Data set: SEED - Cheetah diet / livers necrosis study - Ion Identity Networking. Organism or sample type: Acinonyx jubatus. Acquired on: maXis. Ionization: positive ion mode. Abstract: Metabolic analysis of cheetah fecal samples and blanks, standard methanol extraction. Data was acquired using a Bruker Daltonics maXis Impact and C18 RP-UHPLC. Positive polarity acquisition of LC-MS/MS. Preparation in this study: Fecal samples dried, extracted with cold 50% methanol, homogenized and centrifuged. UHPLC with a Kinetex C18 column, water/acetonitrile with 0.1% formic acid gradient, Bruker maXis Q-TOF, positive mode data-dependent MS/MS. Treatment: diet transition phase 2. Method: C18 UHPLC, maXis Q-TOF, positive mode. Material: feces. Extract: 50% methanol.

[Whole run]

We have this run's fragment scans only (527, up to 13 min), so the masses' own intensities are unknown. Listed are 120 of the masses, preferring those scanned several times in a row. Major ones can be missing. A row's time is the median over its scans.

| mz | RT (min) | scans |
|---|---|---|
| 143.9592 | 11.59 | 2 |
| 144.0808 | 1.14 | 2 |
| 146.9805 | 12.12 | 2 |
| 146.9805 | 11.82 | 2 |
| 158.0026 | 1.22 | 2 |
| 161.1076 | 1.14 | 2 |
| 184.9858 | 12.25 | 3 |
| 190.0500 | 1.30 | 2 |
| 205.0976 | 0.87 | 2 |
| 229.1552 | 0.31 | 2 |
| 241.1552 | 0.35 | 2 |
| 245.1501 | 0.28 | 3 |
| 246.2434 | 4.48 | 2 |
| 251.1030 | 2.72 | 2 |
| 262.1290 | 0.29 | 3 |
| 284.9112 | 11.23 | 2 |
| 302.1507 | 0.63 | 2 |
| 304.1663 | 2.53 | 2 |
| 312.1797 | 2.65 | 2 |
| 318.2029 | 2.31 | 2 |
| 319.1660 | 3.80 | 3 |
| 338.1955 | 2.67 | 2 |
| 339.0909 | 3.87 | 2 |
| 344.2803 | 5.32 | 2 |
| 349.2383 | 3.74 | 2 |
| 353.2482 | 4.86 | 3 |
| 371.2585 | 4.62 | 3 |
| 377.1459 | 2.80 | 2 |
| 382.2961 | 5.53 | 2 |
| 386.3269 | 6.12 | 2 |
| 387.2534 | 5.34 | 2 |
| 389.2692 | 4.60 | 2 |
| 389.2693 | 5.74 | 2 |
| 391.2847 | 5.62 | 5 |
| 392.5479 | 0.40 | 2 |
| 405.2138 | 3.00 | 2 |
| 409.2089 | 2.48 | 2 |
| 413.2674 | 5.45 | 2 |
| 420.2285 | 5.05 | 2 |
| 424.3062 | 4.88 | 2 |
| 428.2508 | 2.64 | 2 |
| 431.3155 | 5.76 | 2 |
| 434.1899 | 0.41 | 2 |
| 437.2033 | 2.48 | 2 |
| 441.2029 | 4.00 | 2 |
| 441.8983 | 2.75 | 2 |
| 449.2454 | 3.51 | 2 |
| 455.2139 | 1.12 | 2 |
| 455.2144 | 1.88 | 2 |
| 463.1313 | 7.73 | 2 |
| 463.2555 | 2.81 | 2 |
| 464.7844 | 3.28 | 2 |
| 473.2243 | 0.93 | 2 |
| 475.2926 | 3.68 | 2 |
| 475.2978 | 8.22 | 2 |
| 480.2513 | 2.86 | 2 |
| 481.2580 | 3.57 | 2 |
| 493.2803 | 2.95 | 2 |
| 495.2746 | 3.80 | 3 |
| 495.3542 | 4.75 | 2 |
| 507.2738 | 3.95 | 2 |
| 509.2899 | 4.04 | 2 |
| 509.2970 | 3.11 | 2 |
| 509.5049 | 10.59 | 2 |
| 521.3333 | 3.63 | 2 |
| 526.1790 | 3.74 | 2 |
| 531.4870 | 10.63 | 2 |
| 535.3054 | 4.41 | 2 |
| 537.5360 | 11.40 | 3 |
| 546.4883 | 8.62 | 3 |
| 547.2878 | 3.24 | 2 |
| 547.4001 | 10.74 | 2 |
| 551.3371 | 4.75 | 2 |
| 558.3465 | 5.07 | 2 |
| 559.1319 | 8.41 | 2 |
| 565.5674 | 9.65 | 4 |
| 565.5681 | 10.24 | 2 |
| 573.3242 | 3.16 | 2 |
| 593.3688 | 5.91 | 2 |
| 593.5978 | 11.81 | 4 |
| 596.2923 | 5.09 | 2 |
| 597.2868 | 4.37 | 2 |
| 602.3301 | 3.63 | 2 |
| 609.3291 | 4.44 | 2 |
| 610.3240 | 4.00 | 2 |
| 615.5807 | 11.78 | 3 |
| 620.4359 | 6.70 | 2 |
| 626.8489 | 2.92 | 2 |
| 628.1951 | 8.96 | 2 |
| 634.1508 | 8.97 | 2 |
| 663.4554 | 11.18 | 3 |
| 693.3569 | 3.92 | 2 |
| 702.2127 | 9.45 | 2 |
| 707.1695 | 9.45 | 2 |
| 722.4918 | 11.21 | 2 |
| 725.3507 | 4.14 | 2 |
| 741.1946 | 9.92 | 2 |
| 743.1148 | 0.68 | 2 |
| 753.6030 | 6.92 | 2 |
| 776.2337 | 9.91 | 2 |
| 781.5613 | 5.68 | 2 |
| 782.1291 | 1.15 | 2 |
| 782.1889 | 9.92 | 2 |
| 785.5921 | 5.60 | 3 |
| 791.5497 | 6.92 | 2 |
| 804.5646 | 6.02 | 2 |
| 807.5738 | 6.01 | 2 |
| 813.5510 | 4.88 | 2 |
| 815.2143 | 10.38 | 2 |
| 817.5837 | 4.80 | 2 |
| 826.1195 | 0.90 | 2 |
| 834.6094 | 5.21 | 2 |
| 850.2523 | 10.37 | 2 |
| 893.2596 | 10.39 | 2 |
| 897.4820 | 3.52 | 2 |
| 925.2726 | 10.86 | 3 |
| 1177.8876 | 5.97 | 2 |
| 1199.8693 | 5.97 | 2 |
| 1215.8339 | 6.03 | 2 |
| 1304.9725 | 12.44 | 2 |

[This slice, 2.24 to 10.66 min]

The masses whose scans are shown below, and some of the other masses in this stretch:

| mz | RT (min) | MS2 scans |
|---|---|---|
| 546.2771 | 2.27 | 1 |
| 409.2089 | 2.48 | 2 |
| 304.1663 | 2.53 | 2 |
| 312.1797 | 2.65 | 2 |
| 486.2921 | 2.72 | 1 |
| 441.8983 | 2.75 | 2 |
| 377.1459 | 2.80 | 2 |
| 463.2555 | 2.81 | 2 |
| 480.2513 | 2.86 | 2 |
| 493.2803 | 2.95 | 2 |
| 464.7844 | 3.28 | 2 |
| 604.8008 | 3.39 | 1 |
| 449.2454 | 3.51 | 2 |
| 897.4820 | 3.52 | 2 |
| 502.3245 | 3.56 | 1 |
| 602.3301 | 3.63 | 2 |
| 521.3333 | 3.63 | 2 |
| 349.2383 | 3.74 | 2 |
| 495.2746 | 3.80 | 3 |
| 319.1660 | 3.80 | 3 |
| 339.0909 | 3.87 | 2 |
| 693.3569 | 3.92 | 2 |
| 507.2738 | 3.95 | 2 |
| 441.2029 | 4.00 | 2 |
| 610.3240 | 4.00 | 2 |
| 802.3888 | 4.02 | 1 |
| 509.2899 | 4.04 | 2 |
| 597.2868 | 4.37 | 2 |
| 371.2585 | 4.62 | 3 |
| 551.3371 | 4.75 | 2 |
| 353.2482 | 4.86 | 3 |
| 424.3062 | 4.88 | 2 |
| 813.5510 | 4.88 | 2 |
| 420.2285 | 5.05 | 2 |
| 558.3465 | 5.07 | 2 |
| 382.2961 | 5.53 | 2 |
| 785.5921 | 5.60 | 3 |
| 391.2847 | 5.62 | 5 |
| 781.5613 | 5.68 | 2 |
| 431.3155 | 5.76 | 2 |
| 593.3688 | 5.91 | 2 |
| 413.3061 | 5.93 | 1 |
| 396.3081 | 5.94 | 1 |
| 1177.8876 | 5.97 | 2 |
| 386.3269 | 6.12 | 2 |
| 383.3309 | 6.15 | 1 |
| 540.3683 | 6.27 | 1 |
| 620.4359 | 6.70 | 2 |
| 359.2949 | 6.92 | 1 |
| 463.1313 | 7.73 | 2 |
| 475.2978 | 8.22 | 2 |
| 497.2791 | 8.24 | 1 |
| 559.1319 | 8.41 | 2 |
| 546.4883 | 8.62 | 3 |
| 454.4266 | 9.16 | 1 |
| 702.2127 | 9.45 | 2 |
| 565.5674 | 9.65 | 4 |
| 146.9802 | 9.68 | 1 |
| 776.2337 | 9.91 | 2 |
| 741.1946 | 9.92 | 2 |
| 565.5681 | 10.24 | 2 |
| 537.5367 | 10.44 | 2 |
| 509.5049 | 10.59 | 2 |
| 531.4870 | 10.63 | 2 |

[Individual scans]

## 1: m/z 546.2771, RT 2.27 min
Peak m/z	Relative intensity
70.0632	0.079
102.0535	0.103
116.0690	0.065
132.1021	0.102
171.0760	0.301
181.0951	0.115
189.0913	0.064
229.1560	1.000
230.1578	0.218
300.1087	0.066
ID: By mass alone: 171.0760 C7H11N2O3+, 132.1021 C6H14NO2+. Formula: undetermined. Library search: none.

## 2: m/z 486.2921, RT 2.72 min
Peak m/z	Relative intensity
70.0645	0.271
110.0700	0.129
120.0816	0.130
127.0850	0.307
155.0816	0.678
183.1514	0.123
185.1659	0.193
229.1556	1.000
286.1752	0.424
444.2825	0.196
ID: Best ion formula, uncertain: C22H40N5O7+.
Assigned peaks: 70.0645 C4H8N+; 120.0816 C8H10N+; 155.0816 C7H11N2O2+; 229.1556 C11H21N2O3+; 286.1752 C13H24N3O4+; 444.2825 C20H38N5O6+ loss of C2H2O

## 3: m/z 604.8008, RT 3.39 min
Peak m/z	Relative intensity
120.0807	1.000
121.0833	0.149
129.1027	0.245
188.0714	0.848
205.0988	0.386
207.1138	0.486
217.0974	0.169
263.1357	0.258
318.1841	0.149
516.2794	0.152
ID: By mass alone: 129.1027 C6H13N2O+, 120.0807 C8H10N+. Often a marker: 120.0807 (phenylalanine immonium); isomers are possible. Formula: undetermined. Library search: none.

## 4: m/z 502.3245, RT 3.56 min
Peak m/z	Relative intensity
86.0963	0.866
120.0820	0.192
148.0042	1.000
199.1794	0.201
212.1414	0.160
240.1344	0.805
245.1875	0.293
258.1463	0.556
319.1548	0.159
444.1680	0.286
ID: By mass alone: 86.0963 C5H12N+. Often a marker: 86.0963 (leucine or isoleucine immonium); isomers are possible. Formula: undetermined. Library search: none.

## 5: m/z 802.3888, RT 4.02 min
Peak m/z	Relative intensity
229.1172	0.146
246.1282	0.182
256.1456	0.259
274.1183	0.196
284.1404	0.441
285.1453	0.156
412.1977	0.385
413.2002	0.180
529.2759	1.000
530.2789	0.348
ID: Likely formula C40H51N9O9 ([M+H]+, ion C40H52N9O9+). Class: Carboxylic acids and derivatives.
Chance of each structure for C40H51N9O9 [M+H]+: CC(C)C(NC(=O)C(CCC(N)=O)NC(=O)C(Cc1c[nH]c2ccccc12)NC(=O)C1CCCN1C(=O)C(Cc1c[nH]c2ccccc12)NC(=O)C(N)CO)C(=O)O (in silico): 0.18; something else: 0.82
Assigned peaks: 229.1172 C8H15N5O3+•; 246.1282 C18H16N+; 256.1456 C17H20O2+•; 274.1183 C14H16N3O3+

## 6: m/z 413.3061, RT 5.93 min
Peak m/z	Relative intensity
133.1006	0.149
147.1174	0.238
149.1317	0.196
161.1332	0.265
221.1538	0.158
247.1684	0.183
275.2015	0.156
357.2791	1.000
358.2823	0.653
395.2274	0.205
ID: Best ion formula, uncertain: C27H41O3+. This ion alone may not settle the call.
Assigned peaks: 133.1006 C10H13+; 147.1174 C11H15+; 149.1317 C11H17+; 161.1332 C12H17+; 221.1538 C14H21O2+; 247.1684 C16H23O2+; 275.2015 C18H27O2+; 357.2791 C24H37O2+ loss of C3H4O

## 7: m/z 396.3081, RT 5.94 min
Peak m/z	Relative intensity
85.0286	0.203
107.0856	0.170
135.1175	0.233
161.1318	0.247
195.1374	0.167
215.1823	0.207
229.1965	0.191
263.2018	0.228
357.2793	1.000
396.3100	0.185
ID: By mass alone: 161.1318 C12H17+, 135.1175 C10H15+, 107.0856 C8H11+, 85.0286 C4H5O2+. Formula: undetermined. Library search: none.

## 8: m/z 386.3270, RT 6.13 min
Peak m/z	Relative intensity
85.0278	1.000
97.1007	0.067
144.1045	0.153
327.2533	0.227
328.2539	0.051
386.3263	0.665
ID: The ion is C22H44NO4+. A better scan would help confirm this.
Assigned peaks: 85.0278 C4H5O2+; 97.1007 C7H13+; 327.2533 C19H35O4+ loss of C3H9N; 386.3263 precursor

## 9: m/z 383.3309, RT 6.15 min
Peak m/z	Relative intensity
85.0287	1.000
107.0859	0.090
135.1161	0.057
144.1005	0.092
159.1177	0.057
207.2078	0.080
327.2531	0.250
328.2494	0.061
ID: The ion is C27H43O+. A better scan would help confirm this. Some main peaks are unassigned, so the spectrum may be mixed.

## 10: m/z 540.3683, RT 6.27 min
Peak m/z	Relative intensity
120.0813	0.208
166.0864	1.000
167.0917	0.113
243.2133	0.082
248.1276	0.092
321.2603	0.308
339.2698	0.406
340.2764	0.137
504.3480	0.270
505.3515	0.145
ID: [M+H]+ of C33H49NO5, probably Phe-DCA, CC(CCC(=O)NC(Cc1ccccc1)C(=O)O)C1CCC2C3CCC4CC(O)CCC4(C)C3CC(O)C12C. Class: Steroids and steroid derivatives.
Chance of each structure for C33H49NO5 [M+H]+: Phe-DCA, CC(CCC(=O)NC(Cc1ccccc1)C(=O)O)C1CCC2C3CCC4CC(O)CCC4(C)C3CC(O)C12C: 0.71; Phenylalanine conjugated chenodeoxycholic acid, CC(CCC(=O)NC(Cc1ccccc1)C(=O)O)C1CCC2C3C(O)CC4CC(O)CCC4(C)C3CCC12C: 0.04; something else: 0.25
Assigned peaks: 120.0813 C8H10N+ phenylalanine immonium; 166.0864 C9H12NO2+ (piece *NC(Cc1ccccc1)C(=O)O); 248.1276 C14H18NO3+ (piece *C(C)CCC(=O)NC(Cc1ccccc1)C(=O)O); 340.2764 C24H36O+•; 504.3480 C33H46NO3+ loss of 2 H2O

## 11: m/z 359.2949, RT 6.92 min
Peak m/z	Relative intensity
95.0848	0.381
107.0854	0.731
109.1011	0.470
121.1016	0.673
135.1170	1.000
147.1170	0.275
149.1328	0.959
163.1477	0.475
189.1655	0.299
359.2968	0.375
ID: Tentatively Lithocholic acid, CC(CCC(=O)O)C1CCC2C3CCC4CC(O)CCC4(C)C3CCC12C (C24H40O3, [M+H-H2O]+). Class: Steroids and steroid derivatives.
Chance of each structure for C24H40O3 [M+H-H2O]+: Lithocholic acid, CC(CCC(=O)O)C1CCC2C3CCC4CC(O)CCC4(C)C3CCC12C: 0.59; CC(CCC(=O)O)C1CCC2C3CCC4CCCC(O)C4(C)C3CCC12C: 0.04; 7alpha-Hydroxy-5beta-cholan-24-oic Acid, CC(CCC(=O)O)C1CCC2C3C(O)CC4CCCCC4(C)C3CCC12C: 0.03; something else: 0.34
Assigned peaks: 95.0848 C7H11+; 107.0854 C8H11+; 109.1011 C8H13+; 121.1016 C9H13+; 135.1170 C10H15+; 147.1170 C11H15+; 149.1328 C11H17+; 163.1477 C12H19+; 359.2968 precursor

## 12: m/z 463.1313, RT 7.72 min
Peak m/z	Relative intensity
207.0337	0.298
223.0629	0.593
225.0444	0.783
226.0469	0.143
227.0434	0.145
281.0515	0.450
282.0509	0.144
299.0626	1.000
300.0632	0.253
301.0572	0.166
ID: Formula: undetermined. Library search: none.

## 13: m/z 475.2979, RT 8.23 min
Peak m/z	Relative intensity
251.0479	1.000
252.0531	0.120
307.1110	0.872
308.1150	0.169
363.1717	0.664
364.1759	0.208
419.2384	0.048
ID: Tentatively bis(2,4-ditert-butylphenyl) hydrogen phosphate, CC(C)(C)c1ccc(OP(=O)(O)Oc2ccc(C(C)(C)C)cc2C(C)(C)C)c(C(C)(C)C)c1 (C28H43O4P, [M+H]+). Class: Organic phosphoric acids and derivatives. A better scan would help confirm this.
Chance of each structure for C28H43O4P [M+H]+: bis(2,4-ditert-butylphenyl) hydrogen phosphate, CC(C)(C)c1ccc(OP(=O)(O)Oc2ccc(C(C)(C)C)cc2C(C)(C)C)c(C(C)(C)C)c1: 0.54; something else: 0.46
Assigned peaks: 251.0479 C12H12O4P+; 363.1717 C20H28O4P+

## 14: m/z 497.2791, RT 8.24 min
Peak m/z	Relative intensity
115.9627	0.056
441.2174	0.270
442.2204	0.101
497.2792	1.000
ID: Appears at about the same time as scan 13, and the two masses fit one molecule, C28H43O4P, as [M+H]+ there and [M+Na]+ here. Tentatively bis(2,4-ditert-butylphenyl) hydrogen phosphate, CC(C)(C)c1ccc(OP(=O)(O)Oc2ccc(C(C)(C)C)cc2C(C)(C)C)c(C(C)(C)C)c1 (C28H43O4P, [M+Na]+). Class: Organic phosphoric acids and derivatives. This ion alone may not settle the call.
Assigned peaks: 441.2174 C24H35NaO4P+ loss of C4H8; 497.2792 precursor

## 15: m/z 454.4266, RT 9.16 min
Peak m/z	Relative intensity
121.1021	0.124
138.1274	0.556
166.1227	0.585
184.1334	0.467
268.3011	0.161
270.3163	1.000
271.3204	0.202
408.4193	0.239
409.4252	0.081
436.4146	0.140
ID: Tentatively 10-(octadecylamino)-10-oxodecanoic acid, CCCCCCCCCCCCCCCCCCNC(=O)CCCCCCCCC(=O)O or a related isomer (C28H55NO3, [M+H]+). Class: Fatty Acyls.
Assigned peaks: 121.1021 C9H13+; 138.1274 C9H16N+; 166.1227 C10H16NO+; 184.1334 C10H18NO2+; 270.3163 C18H40N+; 408.4193 C27H54NO+ loss of CH2O2; 436.4146 C28H54NO2+ loss of H2O

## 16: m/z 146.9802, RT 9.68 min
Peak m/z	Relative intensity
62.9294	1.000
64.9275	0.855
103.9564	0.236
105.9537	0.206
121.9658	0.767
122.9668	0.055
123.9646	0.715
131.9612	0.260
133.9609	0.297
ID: Reads as inorganic or metal-containing ion.

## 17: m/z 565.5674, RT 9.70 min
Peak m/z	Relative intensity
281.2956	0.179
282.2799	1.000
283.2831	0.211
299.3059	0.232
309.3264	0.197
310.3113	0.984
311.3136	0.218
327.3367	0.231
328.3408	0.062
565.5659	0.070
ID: Likely N-[2-(hexadecanoylamino)ethyl]octadecanamide, CCCCCCCCCCCCCCCCCC(=O)NCCNC(=O)CCCCCCCCCCCCCCC or a close isomer (C36H72N2O2, [M+H]+). Class: Fatty Acyls.
Assigned peaks: 281.2956 C18H37N2+; 282.2799 C18H36NO+; 299.3059 C18H39N2O+; 309.3264 C20H41N2+; 310.3113 C20H40NO+; 327.3367 C20H43N2O+; 565.5659 precursor

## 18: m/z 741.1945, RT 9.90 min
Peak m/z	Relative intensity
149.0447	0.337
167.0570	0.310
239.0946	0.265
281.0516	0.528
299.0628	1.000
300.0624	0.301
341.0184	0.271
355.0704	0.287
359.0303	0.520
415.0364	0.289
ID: By mass alone: 149.0447 C5H9O5+. Formula: undetermined. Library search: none.

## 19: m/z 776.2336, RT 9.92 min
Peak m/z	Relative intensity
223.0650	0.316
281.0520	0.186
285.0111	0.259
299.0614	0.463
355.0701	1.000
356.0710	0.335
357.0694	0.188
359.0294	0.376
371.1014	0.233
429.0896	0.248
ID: Formula: undetermined. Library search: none.

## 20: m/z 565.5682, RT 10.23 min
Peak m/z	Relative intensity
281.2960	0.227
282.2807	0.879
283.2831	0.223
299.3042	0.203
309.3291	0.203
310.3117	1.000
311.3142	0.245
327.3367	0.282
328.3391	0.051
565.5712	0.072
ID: Best ion formula, uncertain: C36H73N2O2+. This spectrum alone may not be enough to confirm it.

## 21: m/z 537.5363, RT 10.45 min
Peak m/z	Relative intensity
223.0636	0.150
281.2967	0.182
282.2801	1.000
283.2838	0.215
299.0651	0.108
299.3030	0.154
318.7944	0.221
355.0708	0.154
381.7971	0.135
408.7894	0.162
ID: Likely formula C34H68N2O2 ([M+H]+, ion C34H69N2O2+).

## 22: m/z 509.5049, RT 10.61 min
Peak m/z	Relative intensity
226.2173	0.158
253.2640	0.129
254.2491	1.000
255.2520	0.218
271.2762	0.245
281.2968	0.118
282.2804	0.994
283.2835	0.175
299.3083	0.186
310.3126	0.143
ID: The ion is C32H65N2O2+. A better scan would help confirm this.

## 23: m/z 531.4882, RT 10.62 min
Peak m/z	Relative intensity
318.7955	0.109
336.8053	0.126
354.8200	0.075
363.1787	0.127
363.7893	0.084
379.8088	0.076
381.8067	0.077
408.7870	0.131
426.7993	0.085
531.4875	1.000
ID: The ion is C32H64N2NaO2+. This ion alone may not settle the call.

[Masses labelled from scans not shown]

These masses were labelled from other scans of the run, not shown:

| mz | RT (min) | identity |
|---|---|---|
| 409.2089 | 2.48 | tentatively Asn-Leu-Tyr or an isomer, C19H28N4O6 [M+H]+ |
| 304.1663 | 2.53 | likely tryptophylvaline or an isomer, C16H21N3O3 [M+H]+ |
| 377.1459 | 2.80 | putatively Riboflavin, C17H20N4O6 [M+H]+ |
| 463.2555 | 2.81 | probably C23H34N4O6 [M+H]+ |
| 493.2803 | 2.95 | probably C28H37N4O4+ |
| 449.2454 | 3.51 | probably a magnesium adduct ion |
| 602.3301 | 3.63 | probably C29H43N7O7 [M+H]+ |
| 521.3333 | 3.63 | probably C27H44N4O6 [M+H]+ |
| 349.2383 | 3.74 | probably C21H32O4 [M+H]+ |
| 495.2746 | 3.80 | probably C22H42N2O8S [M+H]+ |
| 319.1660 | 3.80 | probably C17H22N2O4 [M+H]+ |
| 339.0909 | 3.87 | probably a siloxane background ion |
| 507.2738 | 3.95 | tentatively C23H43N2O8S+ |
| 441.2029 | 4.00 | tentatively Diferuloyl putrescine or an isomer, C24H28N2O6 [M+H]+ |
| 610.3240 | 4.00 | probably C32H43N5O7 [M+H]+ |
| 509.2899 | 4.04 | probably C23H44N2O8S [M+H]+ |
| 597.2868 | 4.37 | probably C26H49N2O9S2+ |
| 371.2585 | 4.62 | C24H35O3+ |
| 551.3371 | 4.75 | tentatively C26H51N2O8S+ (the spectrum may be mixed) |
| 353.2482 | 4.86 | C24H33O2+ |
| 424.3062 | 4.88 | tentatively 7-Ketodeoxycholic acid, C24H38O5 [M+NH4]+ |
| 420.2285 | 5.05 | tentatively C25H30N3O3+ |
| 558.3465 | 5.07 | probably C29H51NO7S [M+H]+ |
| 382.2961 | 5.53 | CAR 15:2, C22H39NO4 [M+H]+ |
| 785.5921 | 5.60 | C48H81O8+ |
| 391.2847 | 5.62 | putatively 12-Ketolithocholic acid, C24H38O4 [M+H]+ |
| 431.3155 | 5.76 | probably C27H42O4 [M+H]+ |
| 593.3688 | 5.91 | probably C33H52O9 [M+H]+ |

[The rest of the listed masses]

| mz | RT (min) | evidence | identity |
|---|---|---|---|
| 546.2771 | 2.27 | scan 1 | unassigned |
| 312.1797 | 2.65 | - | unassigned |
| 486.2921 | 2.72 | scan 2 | tentatively C22H40N5O7+ |
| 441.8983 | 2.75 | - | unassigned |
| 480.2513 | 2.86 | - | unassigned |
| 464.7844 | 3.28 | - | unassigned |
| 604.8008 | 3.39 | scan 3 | unassigned |
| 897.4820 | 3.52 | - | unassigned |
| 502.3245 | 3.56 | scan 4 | unassigned |
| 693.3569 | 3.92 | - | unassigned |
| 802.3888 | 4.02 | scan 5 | probably C40H51N9O9 [M+H]+ |
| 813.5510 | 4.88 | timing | probably [2M+H]+ of the molecule that gives 424.3062 (tentatively 7-Ketodeoxycholic acid) |
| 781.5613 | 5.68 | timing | probably [2M+H]+ of the molecule that gives 391.2847 (putatively 12-Ketolithocholic acid) |
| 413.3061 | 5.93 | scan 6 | tentatively C27H41O3+ |
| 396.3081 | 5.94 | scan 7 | unassigned |
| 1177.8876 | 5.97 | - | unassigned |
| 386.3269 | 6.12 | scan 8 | probably C22H44NO4+ |
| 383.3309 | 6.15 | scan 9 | probably C27H43O+ (the spectrum may be mixed) |
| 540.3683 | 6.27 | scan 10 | likely Phe-DCA, C33H49NO5 [M+H]+ |
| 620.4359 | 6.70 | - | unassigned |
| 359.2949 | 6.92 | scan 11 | tentatively Lithocholic acid, C24H40O3 [M+H-H2O]+ |
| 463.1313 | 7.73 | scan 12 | unassigned |
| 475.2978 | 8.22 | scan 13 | tentatively bis(2,4-ditert-butylphenyl) hydrogen phosphate, C28H43O4P [M+H]+, usually a lab contaminant |
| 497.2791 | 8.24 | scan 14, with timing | probably [M+Na]+ of the molecule that gives 475.2978 (C28H43O4P), usually a lab contaminant |
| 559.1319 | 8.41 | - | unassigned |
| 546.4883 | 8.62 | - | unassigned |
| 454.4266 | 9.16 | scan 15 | tentatively 10-(octadecylamino)-10-oxodecanoic acid or an isomer, C28H55NO3 [M+H]+, usually a lab contaminant |
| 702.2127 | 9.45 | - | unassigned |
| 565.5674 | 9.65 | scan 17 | likely N-[2-(hexadecanoylamino)ethyl]octadecanamide or an isomer, C36H72N2O2 [M+H]+, usually a lab contaminant |
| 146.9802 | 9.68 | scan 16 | probably an inorganic or metal-containing ion |
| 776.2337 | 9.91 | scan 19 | unassigned |
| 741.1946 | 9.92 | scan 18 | unassigned |
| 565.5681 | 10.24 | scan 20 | tentatively C36H73N2O2+ |
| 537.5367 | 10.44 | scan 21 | probably C34H68N2O2 [M+H]+ |
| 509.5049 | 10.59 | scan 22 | probably C32H65N2O2+ |
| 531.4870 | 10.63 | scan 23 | probably C32H64N2NaO2+ |

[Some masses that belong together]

- At 4.88 min, 2 masses probably come from one molecule, tentatively 7-Ketodeoxycholic acid (C24H38O5): 424.3062 [M+NH4]+ and 813.5510 [2M+H]+.
- At 5.62 min, 2 masses probably come from one molecule, putatively 12-Ketolithocholic acid (C24H38O4): 391.2847 [M+H]+ and 781.5613 [2M+H]+.
- At 8.22 min, 2 masses probably come from one molecule, tentatively bis(2,4-ditert-butylphenyl) hydrogen phosphate (C28H43O4P), usually a lab contaminant: 475.2978 [M+H]+ and 497.2791 [M+Na]+.